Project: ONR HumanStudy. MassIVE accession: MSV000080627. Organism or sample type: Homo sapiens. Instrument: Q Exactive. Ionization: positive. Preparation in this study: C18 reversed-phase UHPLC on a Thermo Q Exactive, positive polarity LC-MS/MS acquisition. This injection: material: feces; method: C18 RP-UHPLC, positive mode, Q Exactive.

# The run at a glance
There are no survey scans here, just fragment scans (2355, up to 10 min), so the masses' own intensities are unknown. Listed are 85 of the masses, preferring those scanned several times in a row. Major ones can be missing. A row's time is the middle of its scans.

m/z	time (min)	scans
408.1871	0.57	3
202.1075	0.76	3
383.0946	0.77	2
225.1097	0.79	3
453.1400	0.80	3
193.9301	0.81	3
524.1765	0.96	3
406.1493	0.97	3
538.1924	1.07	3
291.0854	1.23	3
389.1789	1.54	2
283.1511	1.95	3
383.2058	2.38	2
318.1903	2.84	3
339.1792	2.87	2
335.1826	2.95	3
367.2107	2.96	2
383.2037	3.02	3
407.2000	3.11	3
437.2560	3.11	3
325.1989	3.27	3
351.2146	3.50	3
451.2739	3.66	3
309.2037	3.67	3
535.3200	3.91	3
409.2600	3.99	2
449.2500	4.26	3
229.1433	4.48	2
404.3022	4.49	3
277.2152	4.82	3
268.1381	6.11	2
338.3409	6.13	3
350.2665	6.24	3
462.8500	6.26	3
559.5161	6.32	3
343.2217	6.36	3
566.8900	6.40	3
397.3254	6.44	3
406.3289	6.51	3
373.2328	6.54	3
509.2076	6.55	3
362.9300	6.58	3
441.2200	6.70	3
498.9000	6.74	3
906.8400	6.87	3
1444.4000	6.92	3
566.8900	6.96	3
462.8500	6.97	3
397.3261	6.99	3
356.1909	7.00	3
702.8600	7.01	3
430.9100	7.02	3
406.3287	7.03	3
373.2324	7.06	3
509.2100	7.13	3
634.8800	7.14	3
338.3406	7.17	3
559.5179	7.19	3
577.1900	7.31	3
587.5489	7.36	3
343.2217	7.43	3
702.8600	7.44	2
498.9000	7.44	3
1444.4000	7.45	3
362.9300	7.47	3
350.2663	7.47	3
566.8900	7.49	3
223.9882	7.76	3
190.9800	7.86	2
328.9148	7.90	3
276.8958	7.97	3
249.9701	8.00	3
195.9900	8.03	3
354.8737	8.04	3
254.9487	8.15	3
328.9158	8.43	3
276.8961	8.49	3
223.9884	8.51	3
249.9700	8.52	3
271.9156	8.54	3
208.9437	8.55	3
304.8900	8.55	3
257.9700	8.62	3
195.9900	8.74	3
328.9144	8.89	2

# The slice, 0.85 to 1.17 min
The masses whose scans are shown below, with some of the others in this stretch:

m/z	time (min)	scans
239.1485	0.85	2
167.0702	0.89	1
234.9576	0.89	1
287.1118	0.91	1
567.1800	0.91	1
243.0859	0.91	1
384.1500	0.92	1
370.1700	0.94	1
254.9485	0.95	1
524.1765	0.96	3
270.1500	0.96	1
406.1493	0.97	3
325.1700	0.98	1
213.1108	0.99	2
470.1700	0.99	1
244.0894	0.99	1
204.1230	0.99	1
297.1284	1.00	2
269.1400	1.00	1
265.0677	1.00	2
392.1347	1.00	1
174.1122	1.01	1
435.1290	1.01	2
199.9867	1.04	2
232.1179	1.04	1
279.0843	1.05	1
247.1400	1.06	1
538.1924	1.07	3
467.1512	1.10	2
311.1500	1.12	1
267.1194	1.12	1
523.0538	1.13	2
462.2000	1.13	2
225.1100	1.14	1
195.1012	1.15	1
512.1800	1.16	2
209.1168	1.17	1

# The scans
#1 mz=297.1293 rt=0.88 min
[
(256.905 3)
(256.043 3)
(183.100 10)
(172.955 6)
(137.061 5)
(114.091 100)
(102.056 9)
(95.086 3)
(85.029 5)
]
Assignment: Tentative composition C11H17N6O4+. This scan alone may not settle the call. Estimated probability 0.66.
Assigned peaks:
85.029 C4H5O2+
102.056 C4H8NO2+
114.091 C6H12NO+
183.100 C6H11N6O+
Candidates, with the chance of each:
CNOCC1OC(n2cnc3c(N)ncnc32)C(O)C1O as [M+H]+ (0.07)
decoyinine, C=C1OC(CO)(n2cnc3c(N)ncnc32)C(O)C1O as [M+NH4]+ (0.04)
something else (0.89)

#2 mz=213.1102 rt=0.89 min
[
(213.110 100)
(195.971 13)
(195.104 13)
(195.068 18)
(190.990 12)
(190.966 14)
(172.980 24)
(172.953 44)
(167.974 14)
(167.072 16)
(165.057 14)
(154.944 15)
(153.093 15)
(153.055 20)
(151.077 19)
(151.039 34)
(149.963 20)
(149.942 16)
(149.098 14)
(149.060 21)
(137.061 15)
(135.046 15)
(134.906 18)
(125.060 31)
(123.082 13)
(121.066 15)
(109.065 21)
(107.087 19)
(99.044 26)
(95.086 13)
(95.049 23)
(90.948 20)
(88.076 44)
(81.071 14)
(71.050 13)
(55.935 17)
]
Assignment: Fragments with one fitting formula: 88.076 C4H10NO+, 71.050 C4H7O+.

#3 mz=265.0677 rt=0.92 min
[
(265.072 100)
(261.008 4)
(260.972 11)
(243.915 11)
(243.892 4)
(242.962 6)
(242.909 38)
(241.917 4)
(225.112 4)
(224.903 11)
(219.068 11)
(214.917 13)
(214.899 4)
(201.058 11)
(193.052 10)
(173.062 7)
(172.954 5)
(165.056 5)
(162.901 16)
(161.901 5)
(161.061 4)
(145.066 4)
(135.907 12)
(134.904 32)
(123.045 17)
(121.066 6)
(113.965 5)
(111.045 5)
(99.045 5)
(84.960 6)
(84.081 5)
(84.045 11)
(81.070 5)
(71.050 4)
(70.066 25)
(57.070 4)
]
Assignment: Fragments with one fitting formula: 121.066 C8H9O+, 99.045 C5H7O2+, 81.070 C6H9+, 57.070 C4H9+.

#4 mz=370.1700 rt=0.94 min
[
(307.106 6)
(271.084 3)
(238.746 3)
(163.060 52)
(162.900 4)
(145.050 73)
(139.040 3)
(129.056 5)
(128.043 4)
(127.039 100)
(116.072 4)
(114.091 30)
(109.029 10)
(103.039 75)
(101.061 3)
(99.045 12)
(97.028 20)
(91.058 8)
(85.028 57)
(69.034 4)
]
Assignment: Composition C14H28NO10+; not identified further. Estimated probability 1.00. Likely class: Saccharolipids.
Assigned peaks:
69.034 C4H5O+
85.028 C4H5O2+
97.028 C5H5O2+
99.045 C5H7O2+
103.039 C4H7O3+
109.029 C6H5O2+
127.039 C6H7O3+
129.056 C6H9O3+
145.050 C6H9O4+
163.060 C6H11O5+

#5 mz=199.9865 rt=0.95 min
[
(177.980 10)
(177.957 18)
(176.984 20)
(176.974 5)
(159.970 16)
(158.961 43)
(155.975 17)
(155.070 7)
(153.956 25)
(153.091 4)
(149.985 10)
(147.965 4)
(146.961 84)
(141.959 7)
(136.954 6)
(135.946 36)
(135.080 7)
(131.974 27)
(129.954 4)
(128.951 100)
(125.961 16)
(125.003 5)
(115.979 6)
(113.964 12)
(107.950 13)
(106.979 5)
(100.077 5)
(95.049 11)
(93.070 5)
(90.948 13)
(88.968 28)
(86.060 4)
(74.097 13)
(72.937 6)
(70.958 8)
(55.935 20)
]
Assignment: Likely inorganic or metal-containing ion. Estimated probability 0.80.

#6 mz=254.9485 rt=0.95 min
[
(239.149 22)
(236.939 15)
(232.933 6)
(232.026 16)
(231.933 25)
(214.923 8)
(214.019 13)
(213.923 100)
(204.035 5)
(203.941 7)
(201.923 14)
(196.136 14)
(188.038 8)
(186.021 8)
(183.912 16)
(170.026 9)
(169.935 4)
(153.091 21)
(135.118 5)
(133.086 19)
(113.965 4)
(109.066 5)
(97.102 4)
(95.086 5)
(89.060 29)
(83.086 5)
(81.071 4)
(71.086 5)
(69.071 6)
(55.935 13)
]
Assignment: Likely inorganic or metal-containing ion. This scan alone may not settle the call. Estimated probability 0.78.

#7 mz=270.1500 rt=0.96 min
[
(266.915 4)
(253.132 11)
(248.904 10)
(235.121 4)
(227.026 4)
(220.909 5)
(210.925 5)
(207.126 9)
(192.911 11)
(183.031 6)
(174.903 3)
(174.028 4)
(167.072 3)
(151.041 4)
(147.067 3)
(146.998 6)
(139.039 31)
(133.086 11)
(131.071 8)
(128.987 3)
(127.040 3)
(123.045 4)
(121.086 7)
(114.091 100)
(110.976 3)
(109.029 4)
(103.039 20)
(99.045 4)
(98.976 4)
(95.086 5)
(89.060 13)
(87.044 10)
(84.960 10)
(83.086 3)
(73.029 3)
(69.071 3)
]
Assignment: Tentative composition C17H20NO2+. The call may need more than this one scan. Estimated probability 0.65.
Assigned peaks:
87.044 C4H7O2+
95.086 C7H11+
109.029 C6H5O2+

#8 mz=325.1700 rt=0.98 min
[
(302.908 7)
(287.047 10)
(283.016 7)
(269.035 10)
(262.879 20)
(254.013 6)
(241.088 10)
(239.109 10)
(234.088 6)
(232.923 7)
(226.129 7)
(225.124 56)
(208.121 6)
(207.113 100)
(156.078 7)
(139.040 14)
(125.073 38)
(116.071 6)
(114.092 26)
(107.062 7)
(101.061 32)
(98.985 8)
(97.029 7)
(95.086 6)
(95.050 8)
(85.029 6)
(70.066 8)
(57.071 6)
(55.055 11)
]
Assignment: Fragments with one fitting formula: 116.071 C5H10NO2+, 114.092 C6H12NO+, 101.061 C5H9O2+, 97.029 C5H5O2+, 95.086 C7H11+, 95.050 C6H7O+, 85.029 C4H5O2+, 70.066 C4H8N+, 57.071 C4H9+, 55.055 C4H7+.

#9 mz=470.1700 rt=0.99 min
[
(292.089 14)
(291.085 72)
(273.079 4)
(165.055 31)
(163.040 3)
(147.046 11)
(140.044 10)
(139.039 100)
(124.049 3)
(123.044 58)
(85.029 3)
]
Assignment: Tentatively Catechin 7-O-glucopyranoside, OCC1OC(Oc2cc(O)c3c(c2)OC(c2ccc(O)c(O)c2)C(O)C3)C(O)C(O)C1O or a related isomer (C21H24O11, [M+NH4]+). Estimated probability 0.53.
Assigned peaks:
123.044 C7H7O2+
139.039 C7H7O3+
165.055 C9H9O3+
291.085 C15H15O6+
Candidates for C21H24O11 [M+NH4]+, with the chance of each:
Catechin 7-O-glucopyranoside, OCC1OC(Oc2cc(O)c3c(c2)OC(c2ccc(O)c(O)c2)C(O)C3)C(O)C(O)C1O (0.38)
Catechin 3-O-glucose, OCC1OC(OC2Cc3c(O)cc(O)cc3OC2c2ccc(O)c(O)c2)C(O)C(O)C1O (0.11)
Catechin-5-O-glucoside, OCC1OC(Oc2cc(O)cc3c2CC(O)C(c2ccc(O)c(O)c2)O3)C(O)C(O)C1O (0.10)
Catechin 3'-glucoside, OCC1OC(Oc2cc(C3Oc4cc(O)cc(O)c4CC3O)ccc2O)C(O)C(O)C1O (0.04)
Catechin 4'-O-glucopyranoside, OCC1OC(Oc2ccc(C3Oc4cc(O)cc(O)c4CC3O)cc2O)C(O)C(O)C1O (0.04)
something else (0.33)

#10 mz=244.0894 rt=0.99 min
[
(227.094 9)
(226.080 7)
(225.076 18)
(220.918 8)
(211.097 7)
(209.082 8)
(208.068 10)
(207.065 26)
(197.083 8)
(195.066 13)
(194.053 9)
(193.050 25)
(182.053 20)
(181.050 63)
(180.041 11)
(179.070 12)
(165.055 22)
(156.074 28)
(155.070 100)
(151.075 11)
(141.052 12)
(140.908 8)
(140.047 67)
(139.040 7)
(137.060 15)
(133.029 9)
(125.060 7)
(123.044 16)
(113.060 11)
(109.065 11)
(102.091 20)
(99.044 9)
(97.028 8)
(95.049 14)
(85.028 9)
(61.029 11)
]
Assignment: Fragments with one fitting formula: 85.028 C4H5O2+, 61.029 C2H5O2+.

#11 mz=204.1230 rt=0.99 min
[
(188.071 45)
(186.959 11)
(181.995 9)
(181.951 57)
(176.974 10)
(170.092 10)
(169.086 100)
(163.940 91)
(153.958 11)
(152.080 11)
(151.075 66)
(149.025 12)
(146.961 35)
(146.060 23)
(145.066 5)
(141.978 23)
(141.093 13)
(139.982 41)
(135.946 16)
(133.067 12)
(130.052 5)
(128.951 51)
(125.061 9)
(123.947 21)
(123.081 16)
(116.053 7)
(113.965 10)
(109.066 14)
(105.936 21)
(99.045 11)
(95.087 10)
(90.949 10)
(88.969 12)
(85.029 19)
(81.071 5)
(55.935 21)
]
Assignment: Likely formula C9H14O4 ([M+NH4]+, ion C9H18NO4+). Some main peaks are unassigned, so the spectrum may be mixed.

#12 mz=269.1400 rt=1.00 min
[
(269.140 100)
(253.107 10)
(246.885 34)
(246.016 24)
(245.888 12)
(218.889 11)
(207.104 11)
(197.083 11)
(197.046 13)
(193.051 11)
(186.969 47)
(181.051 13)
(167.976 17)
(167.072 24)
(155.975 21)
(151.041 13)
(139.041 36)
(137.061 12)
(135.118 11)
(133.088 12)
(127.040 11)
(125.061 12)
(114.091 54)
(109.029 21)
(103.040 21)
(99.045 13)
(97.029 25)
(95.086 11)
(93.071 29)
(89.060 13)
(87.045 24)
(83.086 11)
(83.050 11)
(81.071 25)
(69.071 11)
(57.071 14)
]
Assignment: Fragments with one fitting formula: 137.061 C8H9O2+, 109.029 C6H5O2+, 99.045 C5H7O2+, 97.029 C5H5O2+, 95.086 C7H11+, 93.071 C7H9+, 89.060 C4H9O2+, 87.045 C4H7O2+, 83.086 C6H11+, 81.071 C6H9+, 69.071 C5H9+, 57.071 C4H9+.

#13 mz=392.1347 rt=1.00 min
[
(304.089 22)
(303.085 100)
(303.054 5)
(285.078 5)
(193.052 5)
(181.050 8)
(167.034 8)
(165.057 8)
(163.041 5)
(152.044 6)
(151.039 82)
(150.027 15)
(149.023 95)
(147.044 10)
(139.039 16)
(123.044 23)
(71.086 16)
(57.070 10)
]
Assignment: Likely formula C19H18O8 ([M+NH4]+, ion C19H22NO8+). Estimated probability 0.88.
Assigned peaks:
57.070 C4H9+
71.086 C5H11+
123.044 C7H7O2+
139.039 C7H7O3+
147.044 C9H7O2+
149.023 C8H5O3+
151.039 C8H7O3+
167.034 C8H7O4+
181.050 C9H9O4+
285.078 C16H13O5+
303.085 C16H15O6+ (C3H7NO2 lost)

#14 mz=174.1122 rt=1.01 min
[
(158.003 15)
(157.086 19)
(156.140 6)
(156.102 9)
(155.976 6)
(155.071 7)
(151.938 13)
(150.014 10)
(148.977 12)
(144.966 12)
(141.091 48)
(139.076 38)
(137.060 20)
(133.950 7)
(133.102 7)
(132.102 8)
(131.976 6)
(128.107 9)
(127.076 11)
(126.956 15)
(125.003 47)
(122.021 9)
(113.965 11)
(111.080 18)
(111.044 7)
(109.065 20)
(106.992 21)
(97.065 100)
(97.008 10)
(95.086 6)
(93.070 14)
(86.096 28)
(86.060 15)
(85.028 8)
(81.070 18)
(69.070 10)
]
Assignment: Likely formula C8H15NO3 ([M+H]+, ion C8H16NO3+). Estimated probability 0.72.
Assigned peaks:
69.070 C5H9+
81.070 C6H9+ (C2H7NO3 lost)
85.028 C4H5O2+ (C4H11NO lost)
86.060 C4H8NO+ (C4H8O2 lost)
86.096 C5H12N+ (C3H4O3 lost)
93.070 C7H9+
95.086 C7H11+ (CH5NO3 lost)
97.065 C6H9O+ (C2H7NO2 lost)
109.065 C7H9O+
111.044 C6H7O2+
111.080 C7H11O+ (CH5NO2 lost)
127.076 C7H11O2+ (CH5NO lost)
128.107 C7H14NO+ (CH2O2 lost)
132.102 C6H14NO2+ (C2H2O lost)
139.076 C8H11O2+ (H2O + NH3 lost)
156.102 C8H14NO2+ (H2O lost)
157.086 C8H13O3+ (NH3 lost)

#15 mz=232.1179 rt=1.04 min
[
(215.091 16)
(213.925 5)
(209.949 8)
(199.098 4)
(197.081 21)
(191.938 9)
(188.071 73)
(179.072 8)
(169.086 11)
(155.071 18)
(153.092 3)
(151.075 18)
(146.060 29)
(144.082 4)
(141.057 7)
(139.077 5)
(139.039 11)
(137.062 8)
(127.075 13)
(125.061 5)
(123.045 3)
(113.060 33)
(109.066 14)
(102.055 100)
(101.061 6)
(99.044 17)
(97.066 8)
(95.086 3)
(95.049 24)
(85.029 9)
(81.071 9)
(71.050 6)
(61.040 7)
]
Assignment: Composition C10H18NO5+; not identified further. This scan alone may not settle the call. Estimated probability 0.98.
Assigned peaks:
71.050 C4H7O+
81.071 C6H9+
85.029 C4H5O2+
95.049 C6H7O+
97.066 C6H9O+
99.044 C5H7O2+
101.061 C5H9O2+
109.066 C7H9O+
113.060 C6H9O2+
125.061 C7H9O2+
127.075 C7H11O2+
139.039 C7H7O3+
139.077 C8H11O2+ (C2H7NO3 lost)
151.075 C9H11O2+
155.071 C8H11O3+ (C2H7NO2 lost)
169.086 C9H13O3+ (CH5NO2 lost)
197.081 C10H13O4+ (H2O + NH3 lost)
215.091 C10H15O5+ (NH3 lost)

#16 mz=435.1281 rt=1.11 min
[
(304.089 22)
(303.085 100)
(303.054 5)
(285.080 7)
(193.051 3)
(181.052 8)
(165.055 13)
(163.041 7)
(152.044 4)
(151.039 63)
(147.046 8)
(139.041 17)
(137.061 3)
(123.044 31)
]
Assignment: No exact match. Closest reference: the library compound, OCC1OC(Oc2cc(O)c3c(c2)OC(c2ccc(O)c(O)c2)C(O)C3)C(O)C1O ([M+H]+ 423.1286), shifted by +12.0000 (+C). That gives C21H22O10 ([M+H]+). The scaffold is a hypothesis.
Assigned peaks:
123.044 C7H7O2+
137.061 C8H9O2+
151.039 C8H7O3+
165.055 C9H9O3+
285.080 C9H17O10+
303.085 C16H15O6+

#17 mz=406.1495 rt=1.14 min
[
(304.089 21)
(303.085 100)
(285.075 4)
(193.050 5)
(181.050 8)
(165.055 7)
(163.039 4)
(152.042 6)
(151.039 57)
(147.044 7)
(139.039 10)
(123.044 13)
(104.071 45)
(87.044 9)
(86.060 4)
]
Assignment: Likely formula C20H23NO8 ([M+H]+, ion C20H24NO8+). Estimated probability 0.95.
Assigned peaks:
87.044 C4H7O2+
104.071 C4H10NO2+
123.044 C7H7O2+
139.039 C7H7O3+
147.044 C9H7O2+
151.039 C8H7O3+
165.055 C9H9O3+
181.050 C9H9O4+
193.050 C10H9O4+
285.075 C16H13O5+
303.085 C16H15O6+
Candidates for C20H23NO8 [M+H]+, with the chance of each:
O=C(O)CCCNCc1c(O)cc(O)c2c1OC(c1ccc(O)c(O)c1)C(O)C2 (in silico) (0.20)
something else (0.80)

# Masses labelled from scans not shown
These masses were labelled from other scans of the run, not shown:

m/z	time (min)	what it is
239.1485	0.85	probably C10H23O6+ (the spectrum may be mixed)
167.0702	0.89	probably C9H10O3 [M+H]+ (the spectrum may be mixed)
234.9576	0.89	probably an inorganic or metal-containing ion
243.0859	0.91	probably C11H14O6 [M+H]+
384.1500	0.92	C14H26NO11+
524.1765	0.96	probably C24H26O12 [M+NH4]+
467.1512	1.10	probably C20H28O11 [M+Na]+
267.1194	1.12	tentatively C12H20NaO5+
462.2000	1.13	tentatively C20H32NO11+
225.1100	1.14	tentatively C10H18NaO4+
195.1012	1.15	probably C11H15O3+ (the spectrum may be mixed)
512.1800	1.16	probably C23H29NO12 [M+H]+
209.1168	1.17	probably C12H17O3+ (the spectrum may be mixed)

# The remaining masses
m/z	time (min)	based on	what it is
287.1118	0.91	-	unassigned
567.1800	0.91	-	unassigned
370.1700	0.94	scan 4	C14H28NO10+
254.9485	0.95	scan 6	probably an inorganic or metal-containing ion
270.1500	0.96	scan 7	tentatively C17H20NO2+
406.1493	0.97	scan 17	probably C20H23NO8 [M+H]+
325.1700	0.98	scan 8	unassigned
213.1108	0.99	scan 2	unassigned
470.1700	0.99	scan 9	tentatively Catechin 7-O-glucopyranoside or an isomer, C21H24O11 [M+NH4]+
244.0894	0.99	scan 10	unassigned
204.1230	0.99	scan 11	probably C9H14O4 [M+NH4]+ (the spectrum may be mixed)
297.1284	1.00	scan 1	tentatively C11H17N6O4+
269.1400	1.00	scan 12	unassigned
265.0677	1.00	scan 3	unassigned
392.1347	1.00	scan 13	probably C19H18O8 [M+NH4]+
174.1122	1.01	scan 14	probably C8H15NO3 [M+H]+
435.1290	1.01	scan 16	probably C21H22O10 [M+H]+
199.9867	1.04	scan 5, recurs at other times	probably an inorganic or metal-containing ion (perhaps background, or a peak's tail)
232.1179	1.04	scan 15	probably C10H18NO5+
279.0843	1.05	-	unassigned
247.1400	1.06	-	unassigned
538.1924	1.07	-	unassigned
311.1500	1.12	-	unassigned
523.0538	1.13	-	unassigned